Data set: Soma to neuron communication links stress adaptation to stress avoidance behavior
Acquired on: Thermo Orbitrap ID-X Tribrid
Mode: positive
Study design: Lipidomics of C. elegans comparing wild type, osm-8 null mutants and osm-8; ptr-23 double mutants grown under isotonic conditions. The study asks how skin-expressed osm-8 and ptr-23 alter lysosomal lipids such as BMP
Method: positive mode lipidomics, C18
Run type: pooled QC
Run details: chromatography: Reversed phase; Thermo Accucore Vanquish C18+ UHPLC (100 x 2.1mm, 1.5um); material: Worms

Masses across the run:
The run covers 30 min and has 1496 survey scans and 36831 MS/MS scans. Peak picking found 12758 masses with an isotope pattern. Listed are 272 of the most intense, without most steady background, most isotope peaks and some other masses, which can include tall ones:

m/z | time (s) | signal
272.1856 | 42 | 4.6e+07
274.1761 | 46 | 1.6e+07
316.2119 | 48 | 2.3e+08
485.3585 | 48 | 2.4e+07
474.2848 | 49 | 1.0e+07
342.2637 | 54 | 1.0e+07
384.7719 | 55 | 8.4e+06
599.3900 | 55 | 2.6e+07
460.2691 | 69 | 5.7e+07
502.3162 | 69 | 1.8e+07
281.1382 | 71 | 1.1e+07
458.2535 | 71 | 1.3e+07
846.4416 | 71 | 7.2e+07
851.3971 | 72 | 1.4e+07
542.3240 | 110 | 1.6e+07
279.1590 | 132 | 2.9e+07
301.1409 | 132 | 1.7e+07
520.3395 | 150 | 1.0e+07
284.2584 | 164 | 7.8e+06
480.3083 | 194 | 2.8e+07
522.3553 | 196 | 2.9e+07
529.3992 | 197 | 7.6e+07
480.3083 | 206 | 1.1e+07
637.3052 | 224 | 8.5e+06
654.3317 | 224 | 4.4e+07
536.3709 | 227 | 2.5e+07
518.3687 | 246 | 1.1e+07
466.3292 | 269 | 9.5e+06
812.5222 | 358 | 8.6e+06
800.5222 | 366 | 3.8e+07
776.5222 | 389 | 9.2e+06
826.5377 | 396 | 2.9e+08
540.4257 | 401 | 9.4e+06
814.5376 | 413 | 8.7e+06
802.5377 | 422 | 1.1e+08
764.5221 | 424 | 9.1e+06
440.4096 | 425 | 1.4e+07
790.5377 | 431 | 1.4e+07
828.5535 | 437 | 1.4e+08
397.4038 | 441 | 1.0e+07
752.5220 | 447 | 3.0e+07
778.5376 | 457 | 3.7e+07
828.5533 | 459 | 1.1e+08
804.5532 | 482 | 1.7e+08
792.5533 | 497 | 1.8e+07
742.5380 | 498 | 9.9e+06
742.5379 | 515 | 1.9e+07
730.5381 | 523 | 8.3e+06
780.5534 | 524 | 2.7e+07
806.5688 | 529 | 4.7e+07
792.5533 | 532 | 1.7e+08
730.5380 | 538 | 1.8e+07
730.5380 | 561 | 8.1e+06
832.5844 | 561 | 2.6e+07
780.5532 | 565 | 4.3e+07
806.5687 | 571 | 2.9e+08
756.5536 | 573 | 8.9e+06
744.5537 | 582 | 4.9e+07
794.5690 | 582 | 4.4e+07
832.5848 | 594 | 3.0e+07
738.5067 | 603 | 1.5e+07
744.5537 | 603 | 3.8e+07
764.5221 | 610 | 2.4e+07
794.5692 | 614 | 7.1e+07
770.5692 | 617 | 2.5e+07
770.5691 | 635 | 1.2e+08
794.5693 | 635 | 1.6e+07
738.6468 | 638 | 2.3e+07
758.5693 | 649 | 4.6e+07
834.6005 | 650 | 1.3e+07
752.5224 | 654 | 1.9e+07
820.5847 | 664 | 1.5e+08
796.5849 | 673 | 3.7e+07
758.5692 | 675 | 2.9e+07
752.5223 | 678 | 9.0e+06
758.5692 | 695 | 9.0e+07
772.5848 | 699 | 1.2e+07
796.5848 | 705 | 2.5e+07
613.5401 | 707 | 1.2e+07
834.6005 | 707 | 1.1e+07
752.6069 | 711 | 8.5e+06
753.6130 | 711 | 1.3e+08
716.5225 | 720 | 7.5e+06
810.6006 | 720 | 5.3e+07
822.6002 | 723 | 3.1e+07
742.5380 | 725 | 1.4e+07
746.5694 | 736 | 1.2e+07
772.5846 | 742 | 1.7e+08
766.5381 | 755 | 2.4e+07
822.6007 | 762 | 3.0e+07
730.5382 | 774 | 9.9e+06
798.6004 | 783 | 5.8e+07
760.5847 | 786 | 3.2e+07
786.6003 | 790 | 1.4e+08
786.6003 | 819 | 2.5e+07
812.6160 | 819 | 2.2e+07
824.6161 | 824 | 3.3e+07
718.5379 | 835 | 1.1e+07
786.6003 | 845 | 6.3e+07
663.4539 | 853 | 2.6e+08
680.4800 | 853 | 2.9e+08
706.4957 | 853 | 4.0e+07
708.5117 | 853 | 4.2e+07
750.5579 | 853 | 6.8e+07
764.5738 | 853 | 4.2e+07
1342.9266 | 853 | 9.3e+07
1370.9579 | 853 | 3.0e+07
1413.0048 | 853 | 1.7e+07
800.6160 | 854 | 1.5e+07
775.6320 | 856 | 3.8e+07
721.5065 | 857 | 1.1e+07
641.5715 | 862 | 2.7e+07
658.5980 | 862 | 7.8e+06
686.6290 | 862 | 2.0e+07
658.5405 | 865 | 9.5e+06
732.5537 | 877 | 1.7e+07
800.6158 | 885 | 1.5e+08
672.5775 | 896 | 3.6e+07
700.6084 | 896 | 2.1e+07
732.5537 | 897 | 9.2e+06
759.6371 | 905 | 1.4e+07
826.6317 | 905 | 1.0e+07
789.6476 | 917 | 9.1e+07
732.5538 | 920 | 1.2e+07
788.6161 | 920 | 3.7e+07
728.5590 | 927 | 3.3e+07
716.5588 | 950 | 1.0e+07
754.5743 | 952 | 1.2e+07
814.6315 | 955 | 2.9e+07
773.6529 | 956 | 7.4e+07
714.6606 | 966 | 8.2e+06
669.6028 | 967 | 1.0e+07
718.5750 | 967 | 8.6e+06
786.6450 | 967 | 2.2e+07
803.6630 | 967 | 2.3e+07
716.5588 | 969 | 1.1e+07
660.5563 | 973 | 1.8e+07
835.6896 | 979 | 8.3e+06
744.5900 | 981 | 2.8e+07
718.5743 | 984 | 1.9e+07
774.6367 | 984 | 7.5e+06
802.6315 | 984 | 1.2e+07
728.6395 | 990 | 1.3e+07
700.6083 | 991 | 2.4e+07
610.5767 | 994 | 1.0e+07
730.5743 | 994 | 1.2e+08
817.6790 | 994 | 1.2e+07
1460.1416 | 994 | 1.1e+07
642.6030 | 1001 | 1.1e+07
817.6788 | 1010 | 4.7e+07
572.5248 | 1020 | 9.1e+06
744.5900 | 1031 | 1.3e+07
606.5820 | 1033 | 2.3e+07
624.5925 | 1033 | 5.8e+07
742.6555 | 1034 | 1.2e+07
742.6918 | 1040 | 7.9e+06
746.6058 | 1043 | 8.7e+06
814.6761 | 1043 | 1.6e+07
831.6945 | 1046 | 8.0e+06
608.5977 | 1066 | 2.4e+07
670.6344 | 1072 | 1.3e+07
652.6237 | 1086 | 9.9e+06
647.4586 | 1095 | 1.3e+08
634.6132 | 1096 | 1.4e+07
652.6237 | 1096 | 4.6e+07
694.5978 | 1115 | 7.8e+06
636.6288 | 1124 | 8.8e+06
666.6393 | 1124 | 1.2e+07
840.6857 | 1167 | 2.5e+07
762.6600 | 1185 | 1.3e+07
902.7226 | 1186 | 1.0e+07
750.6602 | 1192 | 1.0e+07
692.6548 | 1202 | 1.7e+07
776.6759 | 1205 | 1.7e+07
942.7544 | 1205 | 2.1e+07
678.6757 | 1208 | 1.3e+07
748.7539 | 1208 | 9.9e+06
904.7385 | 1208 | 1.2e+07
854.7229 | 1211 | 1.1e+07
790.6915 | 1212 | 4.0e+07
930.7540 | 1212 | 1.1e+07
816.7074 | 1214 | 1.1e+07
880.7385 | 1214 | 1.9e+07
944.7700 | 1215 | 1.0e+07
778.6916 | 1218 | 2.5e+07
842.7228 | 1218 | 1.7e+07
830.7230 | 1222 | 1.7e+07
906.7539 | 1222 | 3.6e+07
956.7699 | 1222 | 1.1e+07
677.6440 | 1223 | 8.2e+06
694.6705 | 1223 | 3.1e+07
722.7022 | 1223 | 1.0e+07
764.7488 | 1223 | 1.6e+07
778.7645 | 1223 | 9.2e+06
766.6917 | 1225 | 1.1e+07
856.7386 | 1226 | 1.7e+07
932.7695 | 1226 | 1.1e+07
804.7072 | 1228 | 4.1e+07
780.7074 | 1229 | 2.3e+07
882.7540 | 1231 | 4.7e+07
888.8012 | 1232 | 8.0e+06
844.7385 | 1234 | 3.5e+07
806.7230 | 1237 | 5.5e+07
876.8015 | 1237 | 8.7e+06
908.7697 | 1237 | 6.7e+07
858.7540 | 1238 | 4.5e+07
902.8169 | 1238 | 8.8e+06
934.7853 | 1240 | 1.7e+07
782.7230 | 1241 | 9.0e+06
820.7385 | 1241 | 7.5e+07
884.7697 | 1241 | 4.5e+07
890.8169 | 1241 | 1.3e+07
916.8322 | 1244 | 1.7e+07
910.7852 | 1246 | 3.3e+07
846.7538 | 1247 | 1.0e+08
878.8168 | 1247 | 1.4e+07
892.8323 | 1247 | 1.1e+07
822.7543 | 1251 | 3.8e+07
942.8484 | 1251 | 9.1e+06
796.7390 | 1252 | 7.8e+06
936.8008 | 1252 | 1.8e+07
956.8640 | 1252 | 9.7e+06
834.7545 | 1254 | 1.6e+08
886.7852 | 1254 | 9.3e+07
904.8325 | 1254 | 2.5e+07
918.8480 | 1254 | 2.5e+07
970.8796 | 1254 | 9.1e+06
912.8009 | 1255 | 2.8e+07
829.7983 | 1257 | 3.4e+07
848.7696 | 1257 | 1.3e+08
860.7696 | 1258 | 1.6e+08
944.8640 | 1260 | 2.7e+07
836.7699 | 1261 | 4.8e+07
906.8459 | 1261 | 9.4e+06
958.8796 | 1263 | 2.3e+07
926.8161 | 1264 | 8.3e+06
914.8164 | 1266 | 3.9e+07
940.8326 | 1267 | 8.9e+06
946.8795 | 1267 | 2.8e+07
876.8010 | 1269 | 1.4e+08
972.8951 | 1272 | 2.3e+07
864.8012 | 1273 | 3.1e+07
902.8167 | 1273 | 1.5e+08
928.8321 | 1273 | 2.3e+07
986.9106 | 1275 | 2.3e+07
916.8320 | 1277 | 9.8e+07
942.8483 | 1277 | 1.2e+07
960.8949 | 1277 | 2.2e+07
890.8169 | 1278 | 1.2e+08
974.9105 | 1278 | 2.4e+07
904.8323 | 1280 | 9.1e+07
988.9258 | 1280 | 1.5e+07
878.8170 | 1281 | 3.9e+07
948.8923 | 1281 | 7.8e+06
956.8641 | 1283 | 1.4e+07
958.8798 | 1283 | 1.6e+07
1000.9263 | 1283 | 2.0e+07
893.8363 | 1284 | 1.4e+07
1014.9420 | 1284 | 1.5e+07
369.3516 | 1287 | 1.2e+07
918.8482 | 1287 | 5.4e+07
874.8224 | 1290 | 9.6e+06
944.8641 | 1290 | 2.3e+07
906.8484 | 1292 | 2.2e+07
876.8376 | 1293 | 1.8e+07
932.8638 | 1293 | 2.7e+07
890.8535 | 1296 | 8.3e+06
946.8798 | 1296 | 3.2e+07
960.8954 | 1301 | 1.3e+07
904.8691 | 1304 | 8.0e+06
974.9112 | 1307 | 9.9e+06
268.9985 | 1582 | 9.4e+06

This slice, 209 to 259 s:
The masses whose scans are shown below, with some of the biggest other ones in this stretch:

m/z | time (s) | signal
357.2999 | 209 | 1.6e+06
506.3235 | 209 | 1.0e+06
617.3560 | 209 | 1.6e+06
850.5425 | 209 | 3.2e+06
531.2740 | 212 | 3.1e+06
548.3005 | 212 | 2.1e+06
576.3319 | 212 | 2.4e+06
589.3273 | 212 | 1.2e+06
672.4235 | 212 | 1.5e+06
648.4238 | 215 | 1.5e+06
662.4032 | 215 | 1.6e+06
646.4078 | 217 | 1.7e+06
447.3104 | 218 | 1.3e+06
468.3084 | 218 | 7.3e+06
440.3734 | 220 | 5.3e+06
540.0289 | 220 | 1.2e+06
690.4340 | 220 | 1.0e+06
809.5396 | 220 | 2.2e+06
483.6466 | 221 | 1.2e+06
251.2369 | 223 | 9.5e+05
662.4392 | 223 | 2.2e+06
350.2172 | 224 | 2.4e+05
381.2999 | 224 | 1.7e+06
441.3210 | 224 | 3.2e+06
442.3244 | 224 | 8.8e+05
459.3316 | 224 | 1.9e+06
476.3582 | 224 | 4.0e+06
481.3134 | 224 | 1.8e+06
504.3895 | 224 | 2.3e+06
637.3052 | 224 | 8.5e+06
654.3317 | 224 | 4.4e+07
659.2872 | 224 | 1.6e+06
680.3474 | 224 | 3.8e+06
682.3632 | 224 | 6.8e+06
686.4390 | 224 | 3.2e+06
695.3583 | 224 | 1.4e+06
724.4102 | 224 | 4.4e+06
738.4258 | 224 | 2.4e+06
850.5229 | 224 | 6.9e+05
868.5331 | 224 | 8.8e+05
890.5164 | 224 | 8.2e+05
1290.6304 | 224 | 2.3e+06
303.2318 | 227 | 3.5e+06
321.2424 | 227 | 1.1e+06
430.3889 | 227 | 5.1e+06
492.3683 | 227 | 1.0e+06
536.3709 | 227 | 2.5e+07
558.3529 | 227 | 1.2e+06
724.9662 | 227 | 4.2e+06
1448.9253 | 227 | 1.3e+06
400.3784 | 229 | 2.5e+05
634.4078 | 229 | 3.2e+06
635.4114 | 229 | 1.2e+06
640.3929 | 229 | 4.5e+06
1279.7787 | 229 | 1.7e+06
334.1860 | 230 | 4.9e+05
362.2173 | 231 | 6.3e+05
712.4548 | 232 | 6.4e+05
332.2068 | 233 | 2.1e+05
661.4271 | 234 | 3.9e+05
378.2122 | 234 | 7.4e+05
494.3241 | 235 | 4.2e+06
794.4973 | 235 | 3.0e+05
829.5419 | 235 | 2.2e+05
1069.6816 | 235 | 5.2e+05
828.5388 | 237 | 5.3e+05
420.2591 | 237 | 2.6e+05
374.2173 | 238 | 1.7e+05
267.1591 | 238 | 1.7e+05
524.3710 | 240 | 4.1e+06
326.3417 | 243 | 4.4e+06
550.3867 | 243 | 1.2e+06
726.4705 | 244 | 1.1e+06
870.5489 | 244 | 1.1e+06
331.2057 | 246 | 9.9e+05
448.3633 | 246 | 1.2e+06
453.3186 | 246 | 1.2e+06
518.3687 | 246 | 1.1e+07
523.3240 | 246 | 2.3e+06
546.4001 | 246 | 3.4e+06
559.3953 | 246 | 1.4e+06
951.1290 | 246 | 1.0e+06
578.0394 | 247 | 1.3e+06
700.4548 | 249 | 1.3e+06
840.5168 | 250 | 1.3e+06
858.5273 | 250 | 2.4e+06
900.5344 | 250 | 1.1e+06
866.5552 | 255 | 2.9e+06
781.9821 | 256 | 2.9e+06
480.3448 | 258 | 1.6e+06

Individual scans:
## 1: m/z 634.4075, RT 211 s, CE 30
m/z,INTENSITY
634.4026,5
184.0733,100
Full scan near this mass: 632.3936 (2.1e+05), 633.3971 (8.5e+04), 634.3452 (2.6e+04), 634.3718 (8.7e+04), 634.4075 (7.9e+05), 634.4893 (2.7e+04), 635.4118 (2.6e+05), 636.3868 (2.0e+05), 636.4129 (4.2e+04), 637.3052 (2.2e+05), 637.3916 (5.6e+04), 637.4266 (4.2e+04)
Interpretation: Tentatively the lipid PC 24:2;O (C32H60NO9P, [M+H]+). Confidence 0.85.
Peak assignments: 634.4026 C32H61NO9P+ precursor; 184.0733 C5H15NO4P+

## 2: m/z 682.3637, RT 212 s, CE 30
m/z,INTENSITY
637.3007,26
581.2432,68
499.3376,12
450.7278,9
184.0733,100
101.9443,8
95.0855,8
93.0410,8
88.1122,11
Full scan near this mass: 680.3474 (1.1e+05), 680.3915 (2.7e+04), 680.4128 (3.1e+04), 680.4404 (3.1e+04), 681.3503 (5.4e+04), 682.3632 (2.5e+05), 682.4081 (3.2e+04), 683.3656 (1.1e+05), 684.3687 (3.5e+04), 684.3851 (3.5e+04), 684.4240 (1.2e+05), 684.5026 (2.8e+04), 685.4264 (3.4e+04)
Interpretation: Candidate ion formulas, none certain: C35H58NO8P2+ 0.38. By mass alone: 95.0855 C7H11+, 88.1122 C5H14N+.

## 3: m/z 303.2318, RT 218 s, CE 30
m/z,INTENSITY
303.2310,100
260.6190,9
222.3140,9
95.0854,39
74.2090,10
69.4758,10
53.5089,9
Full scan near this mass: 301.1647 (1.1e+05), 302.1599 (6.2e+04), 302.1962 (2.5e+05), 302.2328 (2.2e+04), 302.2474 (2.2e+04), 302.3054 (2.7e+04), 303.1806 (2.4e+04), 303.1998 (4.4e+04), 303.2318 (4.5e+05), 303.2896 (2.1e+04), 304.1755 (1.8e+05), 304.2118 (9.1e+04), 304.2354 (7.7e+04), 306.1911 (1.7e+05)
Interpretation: Ion formula C20H31O2+; adduct and structure open. This scan alone may not settle the call.

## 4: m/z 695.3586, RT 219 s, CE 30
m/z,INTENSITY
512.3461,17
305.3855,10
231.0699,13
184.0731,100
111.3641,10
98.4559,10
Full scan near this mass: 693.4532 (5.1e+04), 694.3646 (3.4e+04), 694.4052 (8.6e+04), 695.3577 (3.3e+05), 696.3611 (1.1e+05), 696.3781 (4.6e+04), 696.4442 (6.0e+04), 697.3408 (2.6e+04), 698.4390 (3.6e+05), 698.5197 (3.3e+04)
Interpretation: Ion formula probably C35H57N2O8P2+. Another ion of the same compound would help confirm this. Confidence 0.76.
Peak assignments: 184.0731 C5H15NO4P+

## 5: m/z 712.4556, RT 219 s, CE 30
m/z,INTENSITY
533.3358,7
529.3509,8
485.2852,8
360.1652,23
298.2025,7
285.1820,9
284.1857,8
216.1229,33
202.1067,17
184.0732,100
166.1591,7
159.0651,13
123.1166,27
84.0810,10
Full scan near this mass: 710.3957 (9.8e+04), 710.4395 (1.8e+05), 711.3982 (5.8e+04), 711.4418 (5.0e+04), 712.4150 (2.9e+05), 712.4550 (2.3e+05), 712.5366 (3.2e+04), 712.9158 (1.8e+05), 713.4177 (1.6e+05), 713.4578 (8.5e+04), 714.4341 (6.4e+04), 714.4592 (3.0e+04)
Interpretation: Tentatively the lipid PS O-32:5 (C38H66NO9P, [M+H]+). Confidence 0.54. The spectrum may be mixed.
Peak assignments: 529.3509 C32H49O6+; 485.2852 C22H46O9P+; 285.1820 C12H30O5P+; 284.1857 C15H26NO4+; 216.1229 C10H18NO4+; 202.1067 C9H16NO4+; 184.0732 C5H15NO4P+; 166.1591 C11H20N+; 159.0651 C7H11O4+; 123.1166 C9H15+; 84.0810 C5H10N+

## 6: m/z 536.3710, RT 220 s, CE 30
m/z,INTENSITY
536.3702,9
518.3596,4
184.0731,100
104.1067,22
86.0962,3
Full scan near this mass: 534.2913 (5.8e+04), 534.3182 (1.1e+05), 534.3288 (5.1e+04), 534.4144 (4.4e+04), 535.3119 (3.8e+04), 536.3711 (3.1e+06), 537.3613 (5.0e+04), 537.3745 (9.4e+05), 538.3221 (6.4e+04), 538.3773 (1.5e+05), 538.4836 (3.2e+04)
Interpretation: Lipid: LPC 19:1 (C27H54NO7P, [M+H]+).
Peak assignments: 536.3702 C27H55NO7P+ precursor; 184.0731 C5H15NO4P+; 104.1067 C5H14NO+

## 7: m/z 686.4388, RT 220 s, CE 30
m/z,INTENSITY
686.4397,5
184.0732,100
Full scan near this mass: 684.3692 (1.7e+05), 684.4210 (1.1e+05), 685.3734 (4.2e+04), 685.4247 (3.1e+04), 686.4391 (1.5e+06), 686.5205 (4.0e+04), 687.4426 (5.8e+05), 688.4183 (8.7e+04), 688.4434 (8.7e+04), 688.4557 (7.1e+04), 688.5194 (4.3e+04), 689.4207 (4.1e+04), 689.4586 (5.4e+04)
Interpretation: Likely the lipid PS O-30:4 (C36H64NO9P, [M+H]+). Confidence 0.85.
Peak assignments: 686.4397 C36H65NO9P+ precursor; 184.0732 C5H15NO4P+

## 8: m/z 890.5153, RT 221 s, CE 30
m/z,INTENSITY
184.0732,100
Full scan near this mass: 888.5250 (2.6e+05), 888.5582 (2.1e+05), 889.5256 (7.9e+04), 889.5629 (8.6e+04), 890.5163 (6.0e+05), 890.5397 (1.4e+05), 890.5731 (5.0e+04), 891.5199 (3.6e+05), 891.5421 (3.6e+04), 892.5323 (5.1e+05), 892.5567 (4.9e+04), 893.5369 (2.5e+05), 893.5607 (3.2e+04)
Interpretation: Ion formula probably C46H78NNaO12P+. Another ion of the same compound would help confirm this. Confidence 0.64.

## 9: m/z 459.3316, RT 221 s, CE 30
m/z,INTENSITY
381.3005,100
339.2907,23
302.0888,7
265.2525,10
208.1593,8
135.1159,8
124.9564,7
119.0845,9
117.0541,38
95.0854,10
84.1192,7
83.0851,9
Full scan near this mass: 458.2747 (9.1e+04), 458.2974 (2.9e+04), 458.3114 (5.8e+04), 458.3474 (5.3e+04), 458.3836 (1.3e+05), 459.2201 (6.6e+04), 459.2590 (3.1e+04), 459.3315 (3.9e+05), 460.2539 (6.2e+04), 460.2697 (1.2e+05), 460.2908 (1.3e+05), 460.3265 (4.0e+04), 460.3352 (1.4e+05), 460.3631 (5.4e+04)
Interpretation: Likely formula C25H46O7 ([M+H]+, ion C25H47O7+).

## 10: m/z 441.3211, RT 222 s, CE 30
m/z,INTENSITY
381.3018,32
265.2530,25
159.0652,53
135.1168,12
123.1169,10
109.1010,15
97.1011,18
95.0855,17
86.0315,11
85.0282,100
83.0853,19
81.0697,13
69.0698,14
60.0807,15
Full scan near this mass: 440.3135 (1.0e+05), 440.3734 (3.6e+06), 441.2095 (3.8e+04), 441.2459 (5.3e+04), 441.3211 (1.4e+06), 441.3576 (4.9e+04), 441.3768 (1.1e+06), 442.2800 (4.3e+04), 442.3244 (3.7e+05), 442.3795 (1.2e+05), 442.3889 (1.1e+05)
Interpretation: Ion formula probably C25H45O6+.
Peak assignments: 265.2530 C18H33O+; 159.0652 C7H11O4+; 135.1168 C10H15+; 123.1169 C9H15+; 109.1010 C8H13+; 97.1011 C7H13+; 95.0855 C7H11+; 85.0282 C4H5O2+; 83.0853 C6H11+; 81.0697 C6H9+; 69.0698 C5H9+

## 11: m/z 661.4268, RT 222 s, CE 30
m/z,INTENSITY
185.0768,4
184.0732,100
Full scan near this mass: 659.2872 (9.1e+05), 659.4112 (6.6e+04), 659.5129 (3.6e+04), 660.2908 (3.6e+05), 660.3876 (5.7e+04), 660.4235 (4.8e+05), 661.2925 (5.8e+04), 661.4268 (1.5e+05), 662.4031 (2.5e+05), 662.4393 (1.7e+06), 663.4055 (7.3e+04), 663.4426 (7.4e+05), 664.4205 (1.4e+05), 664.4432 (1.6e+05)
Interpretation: Tentatively the lipid PS 28:1 (C34H64NO10P, [M+H-H2O]+). The selected precursor is its M+1 isotope peak. Confidence 0.62.

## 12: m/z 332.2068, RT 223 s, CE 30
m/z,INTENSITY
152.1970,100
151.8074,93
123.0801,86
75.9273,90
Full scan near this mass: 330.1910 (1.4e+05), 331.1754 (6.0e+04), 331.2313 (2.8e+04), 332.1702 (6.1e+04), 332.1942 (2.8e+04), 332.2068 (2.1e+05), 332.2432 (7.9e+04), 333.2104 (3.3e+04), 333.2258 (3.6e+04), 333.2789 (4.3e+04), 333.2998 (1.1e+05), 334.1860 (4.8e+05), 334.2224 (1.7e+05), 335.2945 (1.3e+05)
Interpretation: Ion formula probably C16H30NO6+. This scan alone may not settle the call. Some main peaks are unassigned, so the spectrum may be mixed.

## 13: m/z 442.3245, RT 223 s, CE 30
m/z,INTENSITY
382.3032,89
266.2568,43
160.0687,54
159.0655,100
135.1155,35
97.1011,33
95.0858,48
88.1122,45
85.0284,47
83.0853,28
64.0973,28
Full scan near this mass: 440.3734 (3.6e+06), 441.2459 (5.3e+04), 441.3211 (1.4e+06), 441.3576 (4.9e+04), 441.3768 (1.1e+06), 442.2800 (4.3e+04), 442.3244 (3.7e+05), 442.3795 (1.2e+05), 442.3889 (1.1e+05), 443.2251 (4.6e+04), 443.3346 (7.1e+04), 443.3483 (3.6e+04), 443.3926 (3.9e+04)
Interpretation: Ion formula probably C25H45O6+. The selected precursor is its M+1 isotope peak.

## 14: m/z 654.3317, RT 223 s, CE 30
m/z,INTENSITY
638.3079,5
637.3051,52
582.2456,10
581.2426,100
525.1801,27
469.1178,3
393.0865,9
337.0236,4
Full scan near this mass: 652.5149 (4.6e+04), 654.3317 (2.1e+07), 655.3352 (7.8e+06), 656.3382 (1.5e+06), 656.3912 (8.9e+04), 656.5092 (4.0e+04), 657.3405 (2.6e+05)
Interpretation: [M+NH4]+ of C33H50O8P2; a weak lead is CC(C)(C)c1ccc(OP2(=O)OCC3(CO2)COP(=O)(Oc2ccc(C(C)(C)C)cc2C(C)(C)C)OC3)c(C(C)(C)C)c1 or something close to it. This scan alone may not settle the call. Confidence 0.51.
Ranked candidates for C33H50O8P2 [M+NH4]+: CC(C)(C)c1ccc(OP2(=O)OCC3(CO2)COP(=O)(Oc2ccc(C(C)(C)C)cc2C(C)(C)C)OC3)c(C(C)(C)C)c1 (0.36); CC(C)(C)c1cccc(C(C)(C)C)c1OP1(=O)OCC2(CO1)COP(=O)(Oc1c(C(C)(C)C)cccc1C(C)(C)C)OC2 (in silico) (0.05); none of these (0.59)
Peak assignments: 637.3051 C33H51O8P2+; 581.2426 C29H43O8P2+; 525.1801 C25H35O8P2+; 393.0865 C15H23O8P2+; 337.0236 C11H15O8P2+

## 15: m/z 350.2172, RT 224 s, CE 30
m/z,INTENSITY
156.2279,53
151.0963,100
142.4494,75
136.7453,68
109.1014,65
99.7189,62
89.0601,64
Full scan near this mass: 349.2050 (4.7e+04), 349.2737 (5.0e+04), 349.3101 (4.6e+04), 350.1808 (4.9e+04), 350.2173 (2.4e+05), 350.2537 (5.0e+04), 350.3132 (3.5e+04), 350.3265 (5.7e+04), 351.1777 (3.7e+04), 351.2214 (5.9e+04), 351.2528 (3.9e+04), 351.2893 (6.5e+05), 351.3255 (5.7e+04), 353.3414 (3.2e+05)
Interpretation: Ion formula probably C16H32NO7+. This scan alone may not settle the call. Some main peaks are unassigned, so the spectrum may be mixed.

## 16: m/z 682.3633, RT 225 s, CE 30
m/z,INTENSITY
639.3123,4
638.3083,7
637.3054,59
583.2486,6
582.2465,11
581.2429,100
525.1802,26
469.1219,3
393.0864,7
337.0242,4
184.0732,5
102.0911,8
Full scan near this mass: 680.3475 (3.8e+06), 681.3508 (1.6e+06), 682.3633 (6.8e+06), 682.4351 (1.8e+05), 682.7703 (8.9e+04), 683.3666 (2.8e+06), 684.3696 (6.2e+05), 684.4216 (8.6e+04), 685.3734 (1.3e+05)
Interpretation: Candidate ion formulas, none certain: C31H56NO15+ 0.53. Assuming C31H56NO15+: peaks explained: 637.3054 C29H49O15+, 581.2429 C25H41O15+, 525.1802 C21H33O15+, 393.0864 C11H21O15+. Mass differences fit C2H7N to 637.3054.

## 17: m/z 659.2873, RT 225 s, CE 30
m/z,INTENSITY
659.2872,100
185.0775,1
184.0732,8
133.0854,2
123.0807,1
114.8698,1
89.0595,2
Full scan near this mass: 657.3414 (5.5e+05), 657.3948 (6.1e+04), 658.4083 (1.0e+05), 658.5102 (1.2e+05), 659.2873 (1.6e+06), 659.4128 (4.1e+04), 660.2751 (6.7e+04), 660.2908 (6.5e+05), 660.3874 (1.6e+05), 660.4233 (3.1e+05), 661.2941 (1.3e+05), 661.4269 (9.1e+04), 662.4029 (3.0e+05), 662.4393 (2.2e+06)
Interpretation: Elutes with scan 14, and the two masses fit one molecule, C33H50O8P2, as [M+NH4]+ there and [M+Na]+ here. Without that clue: By mass alone: 133.0854 C6H13O3+, 123.0807 C8H11O+, 89.0595 C4H9O2+. Often a marker: 133.0854 (polyethylene glycol unit), 89.0595 (polyethylene glycol unit); isomers are possible.

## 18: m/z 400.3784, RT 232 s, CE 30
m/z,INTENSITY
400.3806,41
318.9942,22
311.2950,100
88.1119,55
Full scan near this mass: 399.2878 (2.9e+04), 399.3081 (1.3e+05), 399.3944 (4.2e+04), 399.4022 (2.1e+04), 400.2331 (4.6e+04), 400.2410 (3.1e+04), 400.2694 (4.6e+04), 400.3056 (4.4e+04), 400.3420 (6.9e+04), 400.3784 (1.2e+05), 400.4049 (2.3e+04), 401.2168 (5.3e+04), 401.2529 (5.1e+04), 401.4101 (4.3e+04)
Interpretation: Ion formula C24H50NO3+; adduct and structure open. The spectrum may be mixed.

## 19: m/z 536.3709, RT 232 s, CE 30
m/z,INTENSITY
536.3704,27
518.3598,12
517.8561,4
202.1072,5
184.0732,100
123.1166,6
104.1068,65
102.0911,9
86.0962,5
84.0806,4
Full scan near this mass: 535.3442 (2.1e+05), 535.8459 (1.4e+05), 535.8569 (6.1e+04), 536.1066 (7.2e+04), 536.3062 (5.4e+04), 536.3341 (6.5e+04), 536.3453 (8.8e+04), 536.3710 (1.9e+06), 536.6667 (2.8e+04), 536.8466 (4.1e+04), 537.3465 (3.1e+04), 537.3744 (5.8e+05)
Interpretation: lysophosphatidylcholine; LPC 19:1; C27H54NO7P; [M+H]+.
Peak assignments: 536.3704 C27H55NO7P+ precursor; 518.3598 C27H53NO6P+; 202.1072 C9H16NO4+; 184.0732 C5H15NO4P+; 123.1166 C9H15+; 104.1068 C5H14NO+; 102.0911 C5H12NO+; 86.0962 C5H12N+; 84.0806 C5H10N+

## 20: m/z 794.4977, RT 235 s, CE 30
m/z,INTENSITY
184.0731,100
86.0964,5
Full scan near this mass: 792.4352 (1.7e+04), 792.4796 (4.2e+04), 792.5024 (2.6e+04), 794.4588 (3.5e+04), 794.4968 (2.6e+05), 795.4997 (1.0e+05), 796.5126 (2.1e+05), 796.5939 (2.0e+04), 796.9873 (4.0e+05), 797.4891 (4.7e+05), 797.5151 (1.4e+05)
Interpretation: Likely the lipid PS 37:6 (C43H72NO10P, [M+H]+). Confidence 0.70.
Peak assignments: 184.0731 C5H15NO4P+; 86.0964 C5H12N+

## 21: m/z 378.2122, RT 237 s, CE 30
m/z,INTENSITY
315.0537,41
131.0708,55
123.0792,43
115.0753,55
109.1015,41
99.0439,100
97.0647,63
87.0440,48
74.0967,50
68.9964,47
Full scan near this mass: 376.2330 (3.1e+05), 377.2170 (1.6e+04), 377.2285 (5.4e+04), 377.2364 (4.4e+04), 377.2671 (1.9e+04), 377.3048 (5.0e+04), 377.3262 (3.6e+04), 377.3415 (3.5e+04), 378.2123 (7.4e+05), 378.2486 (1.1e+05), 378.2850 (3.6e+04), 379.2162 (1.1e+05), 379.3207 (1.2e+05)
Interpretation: Ion formula C17H32NO8+; adduct and structure open. This scan alone may not settle the call. Confidence 0.96.
Peak assignments: 131.0708 C6H11O3+; 123.0792 C8H11O+; 115.0753 C6H11O2+; 109.1015 C8H13+; 99.0439 C5H7O2+; 97.0647 C6H9O+; 87.0440 C4H7O2+; 68.9964 C3HO2+

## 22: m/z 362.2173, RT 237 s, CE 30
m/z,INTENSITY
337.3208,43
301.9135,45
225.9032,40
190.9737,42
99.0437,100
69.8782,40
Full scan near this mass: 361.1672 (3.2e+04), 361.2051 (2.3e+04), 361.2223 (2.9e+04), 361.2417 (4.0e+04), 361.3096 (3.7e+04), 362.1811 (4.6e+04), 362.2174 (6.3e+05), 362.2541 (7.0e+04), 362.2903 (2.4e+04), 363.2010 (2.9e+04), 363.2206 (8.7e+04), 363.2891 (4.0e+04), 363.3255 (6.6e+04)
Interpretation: Ion formula C17H32NO7+; adduct and structure open. This scan alone may not settle the call. Some main peaks are unassigned, so the spectrum may be mixed.

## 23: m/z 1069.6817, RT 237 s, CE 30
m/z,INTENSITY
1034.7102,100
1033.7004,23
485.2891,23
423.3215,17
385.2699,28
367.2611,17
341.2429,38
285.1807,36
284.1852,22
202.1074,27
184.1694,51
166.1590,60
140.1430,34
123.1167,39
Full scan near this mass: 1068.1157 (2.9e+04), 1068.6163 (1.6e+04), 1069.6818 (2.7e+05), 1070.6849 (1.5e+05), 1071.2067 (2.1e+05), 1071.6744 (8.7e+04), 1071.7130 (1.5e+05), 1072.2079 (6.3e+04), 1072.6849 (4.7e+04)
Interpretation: By mass alone: 166.1590 C11H20N+, 140.1430 C9H18N+, 123.1167 C9H15+.

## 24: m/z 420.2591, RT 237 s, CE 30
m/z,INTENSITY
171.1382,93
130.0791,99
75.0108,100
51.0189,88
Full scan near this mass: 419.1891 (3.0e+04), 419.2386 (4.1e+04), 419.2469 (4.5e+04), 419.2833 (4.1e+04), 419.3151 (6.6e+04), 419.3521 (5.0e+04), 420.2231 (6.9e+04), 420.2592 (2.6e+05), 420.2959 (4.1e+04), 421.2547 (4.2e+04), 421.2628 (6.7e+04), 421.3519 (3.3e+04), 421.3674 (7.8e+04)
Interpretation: Ion formula probably C20H38NO8+. This scan alone may not settle the call. Confidence 0.71.
Peak assignments: 171.1382 C10H19O2+

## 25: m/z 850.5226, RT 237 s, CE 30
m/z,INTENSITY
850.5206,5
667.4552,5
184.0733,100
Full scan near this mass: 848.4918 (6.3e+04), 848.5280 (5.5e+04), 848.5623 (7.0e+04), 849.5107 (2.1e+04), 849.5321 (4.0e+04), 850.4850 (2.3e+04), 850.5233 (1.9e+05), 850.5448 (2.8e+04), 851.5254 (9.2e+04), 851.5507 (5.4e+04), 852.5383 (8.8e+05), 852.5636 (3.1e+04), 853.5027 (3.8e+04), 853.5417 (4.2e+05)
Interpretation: Ion formula probably C46H77NO11P+. Confidence 0.82.
Peak assignments: 850.5206 C46H77NO11P+ precursor; 184.0733 C5H15NO4P+

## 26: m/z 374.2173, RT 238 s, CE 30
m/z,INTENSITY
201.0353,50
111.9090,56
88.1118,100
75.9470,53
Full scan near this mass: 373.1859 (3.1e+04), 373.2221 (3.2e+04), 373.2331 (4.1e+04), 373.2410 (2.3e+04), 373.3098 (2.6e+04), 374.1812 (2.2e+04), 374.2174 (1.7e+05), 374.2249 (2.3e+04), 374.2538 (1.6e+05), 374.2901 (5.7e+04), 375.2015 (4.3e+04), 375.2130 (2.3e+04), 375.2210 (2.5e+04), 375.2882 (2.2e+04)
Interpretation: Ion formula probably C18H32NO7+. Another ion of the same compound would help confirm this. The spectrum may be mixed.

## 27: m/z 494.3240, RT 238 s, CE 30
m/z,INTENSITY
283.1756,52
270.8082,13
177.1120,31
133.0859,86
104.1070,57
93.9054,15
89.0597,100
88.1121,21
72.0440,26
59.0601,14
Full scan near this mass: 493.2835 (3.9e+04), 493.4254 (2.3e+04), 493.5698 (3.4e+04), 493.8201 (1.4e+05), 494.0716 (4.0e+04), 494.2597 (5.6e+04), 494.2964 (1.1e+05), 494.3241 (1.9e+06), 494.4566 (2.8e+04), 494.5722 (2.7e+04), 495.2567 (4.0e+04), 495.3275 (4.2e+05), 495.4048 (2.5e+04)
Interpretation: Likely the lipid LPE 19:1 (C24H48NO7P, [M+H]+). This scan alone may not settle the call. Confidence 0.77.
Peak assignments: 104.1070 C5H14NO+; 88.1121 C5H14N+; 72.0440 C3H6NO+

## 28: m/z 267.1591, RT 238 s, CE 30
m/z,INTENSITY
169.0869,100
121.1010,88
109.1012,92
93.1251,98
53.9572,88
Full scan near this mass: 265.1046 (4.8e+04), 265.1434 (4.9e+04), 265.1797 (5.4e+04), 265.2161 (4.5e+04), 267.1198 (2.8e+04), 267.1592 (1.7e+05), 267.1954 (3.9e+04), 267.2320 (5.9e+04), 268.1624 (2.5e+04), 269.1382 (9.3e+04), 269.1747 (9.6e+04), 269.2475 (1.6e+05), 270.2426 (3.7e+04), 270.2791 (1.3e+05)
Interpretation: Ion formula C15H23O4+; adduct and structure open. This scan alone may not settle the call.

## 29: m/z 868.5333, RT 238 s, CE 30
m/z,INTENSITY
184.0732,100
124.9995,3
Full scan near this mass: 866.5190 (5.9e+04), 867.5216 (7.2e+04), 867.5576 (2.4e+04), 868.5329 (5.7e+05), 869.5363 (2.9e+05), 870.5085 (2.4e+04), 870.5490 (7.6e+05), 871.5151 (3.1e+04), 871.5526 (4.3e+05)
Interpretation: Ion formula probably C46H79NO12P+. Confidence 0.69.
Peak assignments: 184.0732 C5H15NO4P+

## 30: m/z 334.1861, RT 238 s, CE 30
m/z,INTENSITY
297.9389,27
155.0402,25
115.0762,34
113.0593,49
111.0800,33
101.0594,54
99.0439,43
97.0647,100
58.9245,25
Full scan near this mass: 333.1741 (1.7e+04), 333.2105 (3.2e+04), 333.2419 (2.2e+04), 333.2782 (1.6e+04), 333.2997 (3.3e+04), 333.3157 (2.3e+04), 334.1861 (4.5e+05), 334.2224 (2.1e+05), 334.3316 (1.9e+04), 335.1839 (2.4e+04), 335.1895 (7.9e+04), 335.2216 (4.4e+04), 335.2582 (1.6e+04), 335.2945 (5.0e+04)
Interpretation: Likely formula C15H24O7 ([M+NH4]+, ion C15H28NO7+). Confidence 0.77.
Peak assignments: 113.0593 C6H9O2+; 111.0800 C7H11O+; 101.0594 C5H9O2+; 99.0439 C5H7O2+; 97.0647 C6H9O+

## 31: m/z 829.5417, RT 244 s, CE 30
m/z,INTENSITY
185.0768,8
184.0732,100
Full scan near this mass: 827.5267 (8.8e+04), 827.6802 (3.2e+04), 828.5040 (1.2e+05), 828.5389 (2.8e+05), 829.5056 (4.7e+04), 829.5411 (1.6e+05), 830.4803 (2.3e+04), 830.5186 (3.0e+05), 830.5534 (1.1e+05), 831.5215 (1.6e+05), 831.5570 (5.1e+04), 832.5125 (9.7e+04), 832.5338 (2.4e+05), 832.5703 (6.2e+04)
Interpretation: Ion formula probably C44H79NO11P+. Confidence 0.74. Class: Glycerophospholipids. The selected precursor is its M+1 isotope peak.

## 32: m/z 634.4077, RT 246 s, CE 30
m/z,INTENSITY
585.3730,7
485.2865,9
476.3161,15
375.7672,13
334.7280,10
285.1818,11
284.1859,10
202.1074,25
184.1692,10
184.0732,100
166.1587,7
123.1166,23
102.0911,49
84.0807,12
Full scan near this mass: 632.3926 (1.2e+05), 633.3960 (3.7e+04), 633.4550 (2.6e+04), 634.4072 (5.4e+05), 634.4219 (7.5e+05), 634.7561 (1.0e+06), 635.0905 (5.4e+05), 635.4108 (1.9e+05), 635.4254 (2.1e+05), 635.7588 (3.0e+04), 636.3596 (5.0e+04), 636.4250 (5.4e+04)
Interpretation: Candidate ion formulas, none certain: C32H61NO9P+ 0.69. If right, neutral C32H60NO9P, [M+H]+. Assuming C32H61NO9P+: peaks explained: 485.2865 C22H46O9P+, 285.1818 C12H30O5P+, 284.1859 C15H26NO4+, 202.1074 C9H16NO4+, 184.1692 C11H22NO+, 184.0732 C5H15NO4P+, 166.1587 C11H20N+, 123.1166 C9H15+, 102.0911 C5H12NO+, 84.0807 C5H10N+. The spectrum may be mixed.

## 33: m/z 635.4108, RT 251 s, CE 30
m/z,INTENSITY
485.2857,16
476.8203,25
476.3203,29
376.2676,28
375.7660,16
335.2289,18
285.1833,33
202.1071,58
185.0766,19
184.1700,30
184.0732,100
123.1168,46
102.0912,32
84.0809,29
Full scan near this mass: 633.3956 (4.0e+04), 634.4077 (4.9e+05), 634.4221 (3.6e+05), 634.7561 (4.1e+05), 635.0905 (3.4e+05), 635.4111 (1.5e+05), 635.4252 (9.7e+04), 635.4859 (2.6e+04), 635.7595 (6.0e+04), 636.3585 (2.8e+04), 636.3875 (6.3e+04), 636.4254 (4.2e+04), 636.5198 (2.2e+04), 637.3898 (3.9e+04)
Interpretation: By mass alone: 123.1168 C9H15+, 102.0912 C5H12NO+, 84.0809 C5H10N+. Often a marker: 84.0809 (lysine or pipecolate immonium); isomers are possible. The spectrum may be mixed.

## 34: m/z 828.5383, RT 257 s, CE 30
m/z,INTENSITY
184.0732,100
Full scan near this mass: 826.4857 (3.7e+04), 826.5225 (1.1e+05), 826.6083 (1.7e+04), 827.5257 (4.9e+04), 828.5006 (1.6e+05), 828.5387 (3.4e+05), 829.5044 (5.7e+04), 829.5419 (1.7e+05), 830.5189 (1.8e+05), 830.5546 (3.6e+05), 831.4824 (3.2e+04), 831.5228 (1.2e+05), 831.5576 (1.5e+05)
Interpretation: [M+H]+ of C44H78NO11P; a weak lead is CCCCCC=CCC1C(=CC2OC2CCCC(=O)OC(COC(=O)CCCCCCCCCCCCCCC)COP(=O)([O-])OCC[N+](C)(C)C)C(=O)CC1O or something close to it. Confidence 0.50. Class: Glycerophospholipids.
Ranked candidates for C44H78NO11P [M+H]+: CCCCCC=CCC1C(=CC2OC2CCCC(=O)OC(COC(=O)CCCCCCCCCCCCCCC)COP(=O)([O-])OCC[N+](C)(C)C)C(=O)CC1O (0.41); CCCCCCC=CCCCCCCCC(=O)OCC(COP(=O)([O-])OCC[N+](C)(C)C)OC(=O)CCCC=CCC1C(=O)CC(O)C1C=CC(O)CCCCC (0.03); none of these (0.56)
Peak assignments: 184.0732 C5H15NO4P+

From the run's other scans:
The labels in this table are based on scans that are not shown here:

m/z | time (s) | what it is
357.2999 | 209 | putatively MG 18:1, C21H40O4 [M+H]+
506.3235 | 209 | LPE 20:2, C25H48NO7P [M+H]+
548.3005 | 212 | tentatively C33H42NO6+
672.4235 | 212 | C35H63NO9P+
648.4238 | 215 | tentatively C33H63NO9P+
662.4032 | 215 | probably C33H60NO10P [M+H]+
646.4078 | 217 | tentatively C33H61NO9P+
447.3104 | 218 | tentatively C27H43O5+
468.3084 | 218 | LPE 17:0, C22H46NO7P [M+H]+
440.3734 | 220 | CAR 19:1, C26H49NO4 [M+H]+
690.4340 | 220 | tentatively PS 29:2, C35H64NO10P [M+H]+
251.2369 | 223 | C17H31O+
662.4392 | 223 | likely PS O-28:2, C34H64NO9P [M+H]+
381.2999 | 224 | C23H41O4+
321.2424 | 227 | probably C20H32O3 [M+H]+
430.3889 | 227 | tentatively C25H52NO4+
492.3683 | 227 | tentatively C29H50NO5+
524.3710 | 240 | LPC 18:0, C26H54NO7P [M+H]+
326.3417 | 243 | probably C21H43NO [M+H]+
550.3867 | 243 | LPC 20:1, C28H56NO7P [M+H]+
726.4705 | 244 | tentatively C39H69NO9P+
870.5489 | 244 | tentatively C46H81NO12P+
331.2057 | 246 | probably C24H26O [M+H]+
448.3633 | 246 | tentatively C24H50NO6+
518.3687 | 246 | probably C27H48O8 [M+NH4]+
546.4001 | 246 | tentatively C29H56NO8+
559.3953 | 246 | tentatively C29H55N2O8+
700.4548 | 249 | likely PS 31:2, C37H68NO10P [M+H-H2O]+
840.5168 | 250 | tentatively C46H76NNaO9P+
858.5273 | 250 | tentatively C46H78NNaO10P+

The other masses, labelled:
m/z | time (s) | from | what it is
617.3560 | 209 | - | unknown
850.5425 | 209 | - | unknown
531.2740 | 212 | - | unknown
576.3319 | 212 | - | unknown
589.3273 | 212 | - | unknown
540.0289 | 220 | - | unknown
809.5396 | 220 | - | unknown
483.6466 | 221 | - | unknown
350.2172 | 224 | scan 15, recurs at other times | tentatively C16H32NO7+ (the spectrum may be mixed) (perhaps background, or a peak's tail)
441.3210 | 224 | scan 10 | tentatively C25H45O6+
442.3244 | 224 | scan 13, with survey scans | probably an isotope peak of 441.3210
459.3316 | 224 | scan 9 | probably C25H46O7 [M+H]+
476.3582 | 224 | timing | probably [M+NH4]+ of the molecule that gives 459.3316 (C25H46O7)
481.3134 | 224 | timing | probably [M+Na]+ of the molecule that gives 459.3316 (C25H46O7)
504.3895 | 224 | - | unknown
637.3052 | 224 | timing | probably [M+H]+ of the molecule that gives 654.3317 (C33H50O8P2), usually a lab contaminant
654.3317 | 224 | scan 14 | tentatively CC(C)(C)c1ccc(OP2(=O)OCC3(CO2)COP(=O)(Oc2ccc(C(C)(C)C)cc2C(C)(C)C)OC3)c(C(C)(C)C)c1 or an isomer, C33H50O8P2 [M+NH4]+, usually a lab contaminant
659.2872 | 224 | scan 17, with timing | probably [M+Na]+ of the molecule that gives 654.3317 (C33H50O8P2), usually a lab contaminant
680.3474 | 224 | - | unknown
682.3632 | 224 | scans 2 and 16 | unknown
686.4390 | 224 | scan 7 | likely PS O-30:4, C36H64NO9P [M+H]+
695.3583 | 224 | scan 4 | tentatively C35H57N2O8P2+
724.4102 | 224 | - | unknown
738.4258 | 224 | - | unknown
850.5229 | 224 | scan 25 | tentatively C46H77NO11P+
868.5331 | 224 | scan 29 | tentatively C46H79NO12P+
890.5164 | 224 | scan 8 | tentatively C46H78NNaO12P+
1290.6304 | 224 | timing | probably [2M+NH4]+ of the molecule that gives 654.3317 (C33H50O8P2), usually a lab contaminant
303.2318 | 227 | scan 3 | probably C20H31O2+
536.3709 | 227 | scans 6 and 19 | LPC 19:1, C27H54NO7P [M+H]+
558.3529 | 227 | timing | probably [M+Na]+ of the molecule that gives 536.3709 (LPC 19:1)
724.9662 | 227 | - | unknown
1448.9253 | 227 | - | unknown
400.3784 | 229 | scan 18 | probably C24H50NO3+ (the spectrum may be mixed)
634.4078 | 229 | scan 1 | tentatively PC 24:2;O, C32H60NO9P [M+H]+
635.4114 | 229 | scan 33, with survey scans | probably an isotope peak of 634.4078
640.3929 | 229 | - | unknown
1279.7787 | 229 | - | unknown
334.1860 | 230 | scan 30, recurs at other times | probably C15H24O7 [M+NH4]+ (perhaps background, or a peak's tail)
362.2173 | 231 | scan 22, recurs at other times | probably C17H32NO7+ (the spectrum may be mixed) (perhaps background, or a peak's tail)
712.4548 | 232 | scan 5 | tentatively PS O-32:5, C38H66NO9P [M+H]+ (the spectrum may be mixed)
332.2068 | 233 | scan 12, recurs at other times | tentatively C16H30NO6+ (the spectrum may be mixed) (perhaps background, or a peak's tail)
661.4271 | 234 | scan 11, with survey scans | probably an isotope peak of 660.4234
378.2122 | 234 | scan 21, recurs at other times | probably C17H32NO8+ (perhaps background, or a peak's tail)
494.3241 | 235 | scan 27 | likely LPE 19:1, C24H48NO7P [M+H]+
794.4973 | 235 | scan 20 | likely PS 37:6, C43H72NO10P [M+H]+
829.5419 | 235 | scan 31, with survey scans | probably an isotope peak of 828.5388
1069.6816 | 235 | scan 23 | unknown
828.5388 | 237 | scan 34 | tentatively CCCCCC=CCC1C(=CC2OC2CCCC(=O)OC(COC(=O)CCCCCCCCCCCCCCC)COP(=O)([O-])OCC[N+](C)(C)C)C(=O)CC1O or an isomer, C44H78NO11P [M+H]+
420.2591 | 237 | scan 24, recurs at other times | tentatively C20H38NO8+ (perhaps background, or a peak's tail)
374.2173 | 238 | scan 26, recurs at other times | tentatively C18H32NO7+ (the spectrum may be mixed) (perhaps background, or a peak's tail)
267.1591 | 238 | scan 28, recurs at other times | probably C15H23O4+ (perhaps background, or a peak's tail)
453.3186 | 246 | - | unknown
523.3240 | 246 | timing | probably [M+Na]+ of the molecule that gives 518.3687 (C27H48O8)
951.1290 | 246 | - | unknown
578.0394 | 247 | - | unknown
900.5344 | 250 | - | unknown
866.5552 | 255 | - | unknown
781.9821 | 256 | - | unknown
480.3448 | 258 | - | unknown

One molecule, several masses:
- At 224 s, 4 masses probably come from one molecule, tentatively CC(C)(C)c1ccc(OP2(=O)OCC3(CO2)COP(=O)(Oc2ccc(C(C)(C)C)cc2C(C)(C)C)OC3)c(C(C)(C)C)c1 or an isomer (C33H50O8P2), usually a lab contaminant: 654.3317 [M+NH4]+, 637.3052 [M+H]+, 659.2872 [M+Na]+ and 1290.6304 [2M+NH4]+.
- At 224 s, 3 masses probably come from one molecule, C25H46O7: 459.3316 [M+H]+, 481.3134 [M+Na]+ and 476.3582 [M+NH4]+.
- At 227 s, 2 masses probably come from one molecule, LPC 19:1 (C27H54NO7P): 536.3709 [M+H]+ and 558.3529 [M+Na]+.
- At 246 s, 2 masses probably come from one molecule, C27H48O8: 518.3687 [M+NH4]+ and 523.3240 [M+Na]+.